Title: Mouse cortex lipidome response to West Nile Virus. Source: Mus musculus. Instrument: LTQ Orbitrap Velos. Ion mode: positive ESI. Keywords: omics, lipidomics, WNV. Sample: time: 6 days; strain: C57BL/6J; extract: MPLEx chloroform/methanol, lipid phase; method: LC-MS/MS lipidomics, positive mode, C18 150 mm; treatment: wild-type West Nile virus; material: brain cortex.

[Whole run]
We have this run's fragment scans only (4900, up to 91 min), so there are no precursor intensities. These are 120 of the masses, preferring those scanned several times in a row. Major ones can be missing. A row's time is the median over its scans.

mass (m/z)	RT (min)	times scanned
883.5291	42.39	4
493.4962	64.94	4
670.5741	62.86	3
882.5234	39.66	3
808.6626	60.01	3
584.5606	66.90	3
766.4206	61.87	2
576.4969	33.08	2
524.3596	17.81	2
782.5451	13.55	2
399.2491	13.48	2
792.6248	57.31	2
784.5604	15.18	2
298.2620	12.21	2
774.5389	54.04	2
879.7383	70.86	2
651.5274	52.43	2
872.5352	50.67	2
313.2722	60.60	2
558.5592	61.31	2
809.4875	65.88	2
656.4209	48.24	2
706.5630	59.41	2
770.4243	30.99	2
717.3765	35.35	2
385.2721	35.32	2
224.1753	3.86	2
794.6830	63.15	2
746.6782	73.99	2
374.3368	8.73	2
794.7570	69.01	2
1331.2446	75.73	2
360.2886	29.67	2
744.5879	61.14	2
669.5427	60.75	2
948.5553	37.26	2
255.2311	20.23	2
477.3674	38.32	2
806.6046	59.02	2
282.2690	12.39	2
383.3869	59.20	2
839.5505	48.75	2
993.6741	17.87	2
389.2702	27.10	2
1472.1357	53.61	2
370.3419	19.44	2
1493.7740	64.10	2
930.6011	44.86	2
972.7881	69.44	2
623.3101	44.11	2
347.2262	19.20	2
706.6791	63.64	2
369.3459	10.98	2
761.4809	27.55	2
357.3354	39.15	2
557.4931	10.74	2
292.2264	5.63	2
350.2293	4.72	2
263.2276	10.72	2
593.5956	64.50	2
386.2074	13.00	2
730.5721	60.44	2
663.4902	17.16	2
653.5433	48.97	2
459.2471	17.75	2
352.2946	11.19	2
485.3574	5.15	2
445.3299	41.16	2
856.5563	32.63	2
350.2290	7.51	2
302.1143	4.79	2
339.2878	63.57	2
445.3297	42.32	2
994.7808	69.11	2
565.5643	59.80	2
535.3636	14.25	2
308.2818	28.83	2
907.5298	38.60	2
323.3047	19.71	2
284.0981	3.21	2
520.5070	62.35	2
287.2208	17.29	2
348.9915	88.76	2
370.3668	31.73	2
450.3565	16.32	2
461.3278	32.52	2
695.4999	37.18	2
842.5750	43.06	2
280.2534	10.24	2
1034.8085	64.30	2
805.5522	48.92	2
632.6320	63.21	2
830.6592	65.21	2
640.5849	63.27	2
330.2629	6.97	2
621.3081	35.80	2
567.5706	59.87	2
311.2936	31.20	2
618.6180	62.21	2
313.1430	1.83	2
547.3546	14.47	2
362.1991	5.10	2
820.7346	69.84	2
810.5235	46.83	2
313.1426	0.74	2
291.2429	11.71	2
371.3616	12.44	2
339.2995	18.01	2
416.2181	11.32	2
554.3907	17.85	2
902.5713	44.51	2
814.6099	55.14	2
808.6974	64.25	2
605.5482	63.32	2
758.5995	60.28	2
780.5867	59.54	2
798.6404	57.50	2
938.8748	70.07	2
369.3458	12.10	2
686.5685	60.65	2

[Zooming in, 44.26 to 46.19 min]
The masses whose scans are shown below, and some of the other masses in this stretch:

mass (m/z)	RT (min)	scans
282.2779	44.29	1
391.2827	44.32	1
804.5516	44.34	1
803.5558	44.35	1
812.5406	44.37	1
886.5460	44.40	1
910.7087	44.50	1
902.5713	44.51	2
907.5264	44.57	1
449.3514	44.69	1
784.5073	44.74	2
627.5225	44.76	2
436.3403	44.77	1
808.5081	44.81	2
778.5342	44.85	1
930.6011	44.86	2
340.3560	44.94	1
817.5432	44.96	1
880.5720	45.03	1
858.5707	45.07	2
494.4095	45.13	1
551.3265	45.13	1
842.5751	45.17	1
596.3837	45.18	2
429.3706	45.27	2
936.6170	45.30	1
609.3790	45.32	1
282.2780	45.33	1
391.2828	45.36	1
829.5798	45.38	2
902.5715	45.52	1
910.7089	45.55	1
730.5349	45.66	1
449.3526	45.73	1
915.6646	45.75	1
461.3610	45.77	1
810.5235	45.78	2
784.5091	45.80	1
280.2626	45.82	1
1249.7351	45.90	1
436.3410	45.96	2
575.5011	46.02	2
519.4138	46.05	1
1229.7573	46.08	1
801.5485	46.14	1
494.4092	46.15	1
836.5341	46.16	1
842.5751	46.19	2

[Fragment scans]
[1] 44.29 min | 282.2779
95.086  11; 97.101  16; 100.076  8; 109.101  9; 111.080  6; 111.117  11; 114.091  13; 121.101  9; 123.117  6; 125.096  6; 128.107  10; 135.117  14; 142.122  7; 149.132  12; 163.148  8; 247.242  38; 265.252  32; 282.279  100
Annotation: Tentatively the lipid FA 18:1 amide (C18H35NO, [M+H]+).
Assigned peaks: 95.086: C7H11+ (C11H25NO lost); 97.101: C7H13+ (C11H23NO lost); 100.076: C5H10NO+ (C13H26 lost); 109.101: C8H13+ (C10H23NO lost); 111.080: C7H11O+ (C11H25N lost); 111.117: C8H15+ (C10H21NO lost); 114.091: C6H12NO+ (C12H24 lost); 121.101: C9H13+; 123.117: C9H15+ (C9H21NO lost); 125.096: C8H13O+ (C10H23N lost); 128.107: C7H14NO+ (C11H22 lost); 135.117: C10H15+; 142.122: C8H16NO+ (C10H20 lost); 149.132: C11H17+; 247.242: C18H31+ (H2O + NH3 lost); 265.252: C18H33O+ (NH3 lost); 282.279: C18H36NO+ (precursor)

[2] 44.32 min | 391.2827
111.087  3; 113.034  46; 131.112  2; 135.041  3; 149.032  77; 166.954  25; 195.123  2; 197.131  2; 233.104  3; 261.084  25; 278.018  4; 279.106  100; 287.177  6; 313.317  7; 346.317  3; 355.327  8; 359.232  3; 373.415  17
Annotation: Tentative composition C24H39O4+. This scan alone may not settle the call. Some main peaks are unassigned, so the spectrum may be mixed.

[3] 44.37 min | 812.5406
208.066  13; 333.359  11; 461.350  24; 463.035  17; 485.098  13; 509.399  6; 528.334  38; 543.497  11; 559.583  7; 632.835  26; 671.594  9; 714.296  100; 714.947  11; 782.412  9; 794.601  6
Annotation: Tentative composition C44H79NO10P+. This scan alone may not settle the call.

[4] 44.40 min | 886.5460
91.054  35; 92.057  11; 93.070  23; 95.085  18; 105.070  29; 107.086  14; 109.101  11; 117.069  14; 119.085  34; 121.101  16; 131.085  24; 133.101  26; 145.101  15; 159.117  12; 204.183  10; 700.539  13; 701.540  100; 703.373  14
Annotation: Fragments with one fitting formula: 159.117 C12H15+, 145.101 C11H13+, 133.101 C10H13+, 131.085 C10H11+, 121.101 C9H13+, 119.085 C9H11+, 117.069 C9H9+, 109.101 C8H13+, 107.086 C8H11+, 105.070 C8H9+, 95.085 C7H11+, 93.070 C7H9+, 91.054 C7H7+. Commonly read as 91.054 (benzyl or tropylium), though other structures fit. Formula: undetermined. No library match.

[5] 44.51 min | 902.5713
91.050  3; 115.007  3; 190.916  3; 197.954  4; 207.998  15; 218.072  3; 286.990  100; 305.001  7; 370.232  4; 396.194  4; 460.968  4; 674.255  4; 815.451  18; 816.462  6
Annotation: Probably PI 38:5, C47H81O13P, as [M+NH4]+. This ion alone may not settle the call.
Assigned peaks: 816.462: C41H71NO13P+ (C6H14 lost)

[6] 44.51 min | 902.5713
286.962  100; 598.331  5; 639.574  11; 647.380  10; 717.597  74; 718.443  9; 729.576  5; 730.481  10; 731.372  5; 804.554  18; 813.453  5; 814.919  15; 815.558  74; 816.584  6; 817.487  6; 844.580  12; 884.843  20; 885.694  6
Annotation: Tentative composition C47H85NO13P+. Class: Glycerophospholipids. This ion alone may not settle the call.
Assigned peaks: 639.574: C46H73N+•; 647.380: C32H58NO10P+•; 717.597: C45H82O4P+ (C2H3NO9 lost); 729.576: C42H82O7P+ (C5H3NO6 lost); 804.554: C46H79NO8P+; 817.487: C42H74O13P+ (C5H11N lost)

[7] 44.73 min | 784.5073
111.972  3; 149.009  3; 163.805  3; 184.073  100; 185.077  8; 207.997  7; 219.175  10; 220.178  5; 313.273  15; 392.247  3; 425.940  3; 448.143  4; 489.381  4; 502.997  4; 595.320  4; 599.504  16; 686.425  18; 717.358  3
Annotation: Ion C42H75NO10P+, likely [M+H]+ of C42H74NO10P; structure open. Class: Glycerophospholipids.
Assigned peaks: 184.073: C5H15NO4P+; 313.273: C19H37O3+; 599.504: C39H67O4+ (C3H8NO6P lost)

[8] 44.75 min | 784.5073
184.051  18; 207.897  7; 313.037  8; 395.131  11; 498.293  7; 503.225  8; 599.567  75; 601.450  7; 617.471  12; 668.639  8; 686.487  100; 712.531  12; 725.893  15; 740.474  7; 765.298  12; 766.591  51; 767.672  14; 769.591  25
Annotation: Tentatively the lipid PS 34:1 (C40H76NO10P, [M+Na]+).

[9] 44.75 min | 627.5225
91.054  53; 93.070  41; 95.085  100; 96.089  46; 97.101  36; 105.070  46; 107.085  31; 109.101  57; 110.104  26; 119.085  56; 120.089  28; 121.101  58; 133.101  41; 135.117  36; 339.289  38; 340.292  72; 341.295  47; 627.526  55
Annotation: Fragments with one fitting formula: 135.117 C10H15+, 133.101 C10H13+, 121.101 C9H13+, 119.085 C9H11+, 109.101 C8H13+, 107.085 C8H11+, 105.070 C8H9+, 97.101 C7H13+, 95.085 C7H11+, 93.070 C7H9+, 91.054 C7H7+. Commonly read as 91.054 (benzyl or tropylium), though other structures fit. Formula: undetermined. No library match.

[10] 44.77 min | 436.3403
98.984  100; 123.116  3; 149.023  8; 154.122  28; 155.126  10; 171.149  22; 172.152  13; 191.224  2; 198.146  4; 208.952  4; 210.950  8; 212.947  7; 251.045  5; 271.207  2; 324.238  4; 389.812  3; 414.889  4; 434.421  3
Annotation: Tentative composition C26H46NO4+. This scan alone may not settle the call. Some main peaks are unassigned, so the spectrum may be mixed.

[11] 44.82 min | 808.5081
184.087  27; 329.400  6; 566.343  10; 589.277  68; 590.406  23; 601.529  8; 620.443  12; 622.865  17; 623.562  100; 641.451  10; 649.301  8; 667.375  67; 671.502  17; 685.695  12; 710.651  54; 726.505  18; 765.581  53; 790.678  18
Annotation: Ion formula C44H75NO10P+; adduct and structure open. This scan alone may not settle the call. Some main peaks are unassigned, so the spectrum may be mixed.

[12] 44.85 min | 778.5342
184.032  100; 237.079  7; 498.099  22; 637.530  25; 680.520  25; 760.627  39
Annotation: Tentatively the lipid PC 36:6 (C44H76NO8P, [M+H]+).
Assigned peaks: 637.530: C39H74O4P+ (C5H3NO4 lost)

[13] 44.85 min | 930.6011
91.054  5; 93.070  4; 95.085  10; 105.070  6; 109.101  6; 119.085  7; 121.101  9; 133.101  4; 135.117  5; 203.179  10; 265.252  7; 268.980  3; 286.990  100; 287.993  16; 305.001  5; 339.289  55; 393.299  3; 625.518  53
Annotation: Tentatively the lipid PI 40:5 (C49H85O13P, [M+NH4]+).
Assigned peaks: 91.054: C7H7+; 93.070: C7H9+; 95.085: C7H11+; 105.070: C8H9+; 109.101: C8H13+; 119.085: C9H11+; 121.101: C9H13+; 133.101: C10H13+; 135.117: C10H15+; 203.179: C15H23+; 265.252: C18H33O+; 339.289: C21H39O3+

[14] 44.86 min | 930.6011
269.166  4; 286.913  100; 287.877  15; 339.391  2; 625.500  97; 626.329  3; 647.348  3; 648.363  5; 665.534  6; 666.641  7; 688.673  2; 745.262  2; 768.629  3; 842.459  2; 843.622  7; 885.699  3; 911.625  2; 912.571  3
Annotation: Tentative composition C49H89NO13P+. This scan alone may not settle the call.

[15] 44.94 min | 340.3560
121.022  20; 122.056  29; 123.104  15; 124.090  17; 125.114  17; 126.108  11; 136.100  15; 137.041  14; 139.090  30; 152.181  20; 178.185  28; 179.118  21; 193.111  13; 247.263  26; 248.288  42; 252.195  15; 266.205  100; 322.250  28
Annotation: Tentative composition C22H46NO+. This scan alone may not settle the call. Some main peaks are unassigned, so the spectrum may be mixed.

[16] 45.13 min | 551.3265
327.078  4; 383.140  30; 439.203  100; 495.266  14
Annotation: Tentatively bis(2,4-ditert-butylphenyl) phenyl phosphate, CC(C)(C)c1ccc(OP(=O)(Oc2ccccc2)Oc2ccc(C(C)(C)C)cc2C(C)(C)C)c(C(C)(C)C)c1 (C34H47O4P, [M+H]+). Class: Organic phosphoric acids and derivatives.
Chance of each structure for C34H47O4P [M+H]+: 0.55 bis(2,4-ditert-butylphenyl) phenyl phosphate, CC(C)(C)c1ccc(OP(=O)(Oc2ccccc2)Oc2ccc(C(C)(C)C)cc2C(C)(C)C)c(C(C)(C)C)c1; 0.45 something else
Assigned peaks: 383.140: C22H24O4P+ (C12H24 lost); 439.203: C26H32O4P+ (C8H16 lost); 495.266: C30H40O4P+ (C4H8 lost)

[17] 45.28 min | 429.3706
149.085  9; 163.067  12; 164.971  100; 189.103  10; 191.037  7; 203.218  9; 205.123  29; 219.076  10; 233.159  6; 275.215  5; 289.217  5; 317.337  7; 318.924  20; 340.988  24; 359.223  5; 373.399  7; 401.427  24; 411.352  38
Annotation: Ion formula C29H49O2+; adduct and structure open. This scan alone may not settle the call. Some main peaks are unassigned, so the spectrum may be mixed.

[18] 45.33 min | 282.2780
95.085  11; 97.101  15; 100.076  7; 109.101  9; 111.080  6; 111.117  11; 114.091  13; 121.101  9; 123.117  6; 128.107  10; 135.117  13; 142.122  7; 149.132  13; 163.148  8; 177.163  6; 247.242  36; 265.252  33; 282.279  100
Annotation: Tentatively the lipid FA 18:1 amide (C18H35NO, [M+H]+).
Assigned peaks: 95.085: C7H11+ (C11H25NO lost); 97.101: C7H13+ (C11H23NO lost); 100.076: C5H10NO+ (C13H26 lost); 109.101: C8H13+ (C10H23NO lost); 111.080: C7H11O+ (C11H25N lost); 111.117: C8H15+ (C10H21NO lost); 114.091: C6H12NO+ (C12H24 lost); 121.101: C9H13+; 123.117: C9H15+ (C9H21NO lost); 128.107: C7H14NO+ (C11H22 lost); 135.117: C10H15+; 142.122: C8H16NO+ (C10H20 lost); 149.132: C11H17+; 247.242: C18H31+ (H2O + NH3 lost); 265.252: C18H33O+ (NH3 lost); 282.279: C18H36NO+ (precursor)

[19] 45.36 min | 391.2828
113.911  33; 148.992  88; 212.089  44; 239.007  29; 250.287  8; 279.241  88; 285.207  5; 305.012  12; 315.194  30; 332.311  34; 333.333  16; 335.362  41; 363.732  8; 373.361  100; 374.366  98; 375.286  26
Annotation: Tentative composition C24H39O4+. This scan alone may not settle the call. Some main peaks are unassigned, so the spectrum may be mixed.

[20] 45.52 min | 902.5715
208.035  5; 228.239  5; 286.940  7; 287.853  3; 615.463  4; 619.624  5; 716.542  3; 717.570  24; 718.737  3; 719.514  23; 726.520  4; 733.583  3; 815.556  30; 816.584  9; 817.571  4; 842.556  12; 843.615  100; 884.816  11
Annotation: Tentative composition C47H85NO13P+. This scan alone may not settle the call. Some main peaks are unassigned, so the spectrum may be mixed.

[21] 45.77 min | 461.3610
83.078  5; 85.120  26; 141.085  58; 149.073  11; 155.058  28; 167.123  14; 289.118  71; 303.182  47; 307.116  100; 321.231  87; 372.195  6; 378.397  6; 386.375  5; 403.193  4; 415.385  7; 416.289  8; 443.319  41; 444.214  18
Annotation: Tentative composition C29H49O4+. This scan alone may not settle the call. Some main peaks are unassigned, so the spectrum may be mixed.

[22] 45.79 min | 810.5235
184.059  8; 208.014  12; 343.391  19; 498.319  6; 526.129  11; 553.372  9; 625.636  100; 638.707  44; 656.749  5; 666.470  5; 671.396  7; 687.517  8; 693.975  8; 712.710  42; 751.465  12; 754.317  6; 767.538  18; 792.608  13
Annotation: Ion formula C44H77NO10P+; adduct and structure open. This scan alone may not settle the call. Some main peaks are unassigned, so the spectrum may be mixed.

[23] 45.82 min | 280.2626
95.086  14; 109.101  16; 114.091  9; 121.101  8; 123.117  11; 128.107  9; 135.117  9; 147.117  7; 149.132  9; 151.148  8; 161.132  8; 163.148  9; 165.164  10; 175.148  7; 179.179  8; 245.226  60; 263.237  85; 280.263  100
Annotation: Probably FA 18:2 amide, C18H33NO, as [M+H]+.
Assigned peaks: 95.086: C7H11+ (C11H23NO lost); 109.101: C8H13+ (C10H21NO lost); 114.091: C6H12NO+ (C12H22 lost); 121.101: C9H13+ (C9H21NO lost); 123.117: C9H15+ (C9H19NO lost); 128.107: C7H14NO+ (C11H20 lost); 135.117: C10H15+ (C8H19NO lost); 147.117: C11H15+; 149.132: C11H17+ (C7H17NO lost); 151.148: C11H19+ (C7H15NO lost); 163.148: C12H19+ (C6H15NO lost); 165.164: C12H21+ (C6H13NO lost); 179.179: C13H23+ (C5H11NO lost); 245.226: C18H29+ (H2O + NH3 lost); 263.237: C18H31O+ (NH3 lost); 280.263: C18H34NO+ (precursor)

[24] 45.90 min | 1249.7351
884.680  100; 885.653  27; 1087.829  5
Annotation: Tentatively CCCCCCCCCCCCCC=CC(O)C(COC1OC(CO)C(OC2OC(CO)C(OC3OC(CO)C(O)C(O)C3NC(C)=O)C(OC3OC(CO)C(O)C(O)C3O)C2O)C(O)C1O)NC(=O)CCCCCCCCCCCCCCC or a related isomer (C60H110N2O23, [M+Na]+). This scan alone may not settle the call.

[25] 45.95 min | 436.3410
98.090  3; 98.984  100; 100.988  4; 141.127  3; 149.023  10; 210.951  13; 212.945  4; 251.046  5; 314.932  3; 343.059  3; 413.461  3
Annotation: Tentative composition C26H46NO4+. Some main peaks are unassigned, so the spectrum may be mixed.

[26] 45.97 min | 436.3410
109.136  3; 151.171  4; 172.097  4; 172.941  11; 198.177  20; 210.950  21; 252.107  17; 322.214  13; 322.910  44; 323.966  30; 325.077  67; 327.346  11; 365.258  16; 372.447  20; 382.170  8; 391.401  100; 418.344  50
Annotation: Tentative composition C26H46NO4+. This scan alone may not settle the call. Some main peaks are unassigned, so the spectrum may be mixed.

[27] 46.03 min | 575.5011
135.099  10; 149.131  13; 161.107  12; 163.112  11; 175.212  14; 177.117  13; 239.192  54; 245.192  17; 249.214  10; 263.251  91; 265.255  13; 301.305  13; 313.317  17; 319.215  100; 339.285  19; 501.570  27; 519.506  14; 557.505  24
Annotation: Ion formula C37H67O4+; adduct and structure open. This scan alone may not settle the call. Some main peaks are unassigned, so the spectrum may be mixed.

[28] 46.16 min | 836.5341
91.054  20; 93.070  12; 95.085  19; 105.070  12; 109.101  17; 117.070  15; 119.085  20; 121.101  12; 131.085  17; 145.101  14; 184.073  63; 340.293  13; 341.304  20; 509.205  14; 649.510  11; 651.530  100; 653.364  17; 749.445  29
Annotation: Fragments with one fitting formula: 145.101 C11H13+, 131.085 C10H11+, 121.101 C9H13+, 119.085 C9H11+, 117.070 C9H9+, 109.101 C8H13+, 105.070 C8H9+, 95.085 C7H11+, 93.070 C7H9+, 91.054 C7H7+. Commonly read as 91.054 (benzyl or tropylium), though other structures fit. Formula: undetermined. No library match.

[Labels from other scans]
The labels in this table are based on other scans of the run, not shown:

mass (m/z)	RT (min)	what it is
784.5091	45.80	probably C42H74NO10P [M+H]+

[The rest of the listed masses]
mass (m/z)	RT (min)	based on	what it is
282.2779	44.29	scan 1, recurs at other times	tentatively FA 18:1 amide, C18H35NO [M+H]+, usually a lab contaminant (perhaps background, or a peak's tail)
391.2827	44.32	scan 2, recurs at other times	tentatively C24H39O4+ (the spectrum may be mixed) (perhaps background, or a peak's tail)
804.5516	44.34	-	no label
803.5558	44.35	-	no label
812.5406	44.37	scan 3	tentatively C44H79NO10P+
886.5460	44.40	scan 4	no label
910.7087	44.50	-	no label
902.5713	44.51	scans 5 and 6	likely PI 38:5, C47H81O13P [M+NH4]+
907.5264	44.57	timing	probably [M+Na]+ of the molecule that gives 902.5713 (likely PI 38:5)
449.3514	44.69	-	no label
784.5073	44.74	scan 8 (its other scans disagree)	tentatively PS 34:1, C40H76NO10P [M+Na]+
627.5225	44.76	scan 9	no label
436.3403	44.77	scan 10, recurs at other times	tentatively C26H46NO4+ (the spectrum may be mixed) (perhaps background, or a peak's tail)
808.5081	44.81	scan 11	probably C44H75NO10P+ (the spectrum may be mixed)
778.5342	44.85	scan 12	tentatively PC 36:6, C44H76NO8P [M+H]+
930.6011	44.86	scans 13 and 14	tentatively PI 40:5, C49H85O13P [M+NH4]+
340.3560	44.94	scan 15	tentatively C22H46NO+ (the spectrum may be mixed)
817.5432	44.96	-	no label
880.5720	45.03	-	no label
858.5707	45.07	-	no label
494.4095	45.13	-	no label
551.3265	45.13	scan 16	tentatively bis(2,4-ditert-butylphenyl) phenyl phosphate, C34H47O4P [M+H]+, usually a lab contaminant
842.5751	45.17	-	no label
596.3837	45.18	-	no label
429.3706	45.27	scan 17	probably C29H49O2+ (the spectrum may be mixed)
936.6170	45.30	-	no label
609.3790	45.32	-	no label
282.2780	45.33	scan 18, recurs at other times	tentatively FA 18:1 amide, C18H35NO [M+H]+, usually a lab contaminant (perhaps background, or a peak's tail)
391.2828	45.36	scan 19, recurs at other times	tentatively C24H39O4+ (the spectrum may be mixed) (perhaps background, or a peak's tail)
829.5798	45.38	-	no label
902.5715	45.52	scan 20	tentatively C47H85NO13P+ (the spectrum may be mixed)
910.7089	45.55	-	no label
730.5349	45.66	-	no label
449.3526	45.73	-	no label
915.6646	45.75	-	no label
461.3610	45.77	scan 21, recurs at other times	tentatively C29H49O4+ (the spectrum may be mixed) (perhaps background, or a peak's tail)
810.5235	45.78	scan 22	probably C44H77NO10P+ (the spectrum may be mixed)
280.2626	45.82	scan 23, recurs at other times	likely FA 18:2 amide, C18H33NO [M+H]+ (perhaps background, or a peak's tail)
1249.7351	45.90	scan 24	tentatively CCCCCCCCCCCCCC=CC(O)C(COC1OC(CO)C(OC2OC(CO)C(OC3OC(CO)C(O)C(O)C3NC(C)=O)C(OC3OC(CO)C(O)C(O)C3O)C2O)C(O)C1O)NC(=O)CCCCCCCCCCCCCCC or an isomer, C60H110N2O23 [M+Na]+
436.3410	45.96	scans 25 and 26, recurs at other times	tentatively C26H46NO4+ (the spectrum may be mixed) (perhaps background, or a peak's tail)
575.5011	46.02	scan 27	probably C37H67O4+ (the spectrum may be mixed)
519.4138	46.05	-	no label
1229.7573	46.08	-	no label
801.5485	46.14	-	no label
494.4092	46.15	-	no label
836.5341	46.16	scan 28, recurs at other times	no label (perhaps background, or a peak's tail)
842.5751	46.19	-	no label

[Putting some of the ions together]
- At 44.51 min, 2 masses probably come from one molecule, likely PI 38:5 (C47H81O13P): 902.5713 [M+NH4]+ and 907.5264 [M+Na]+.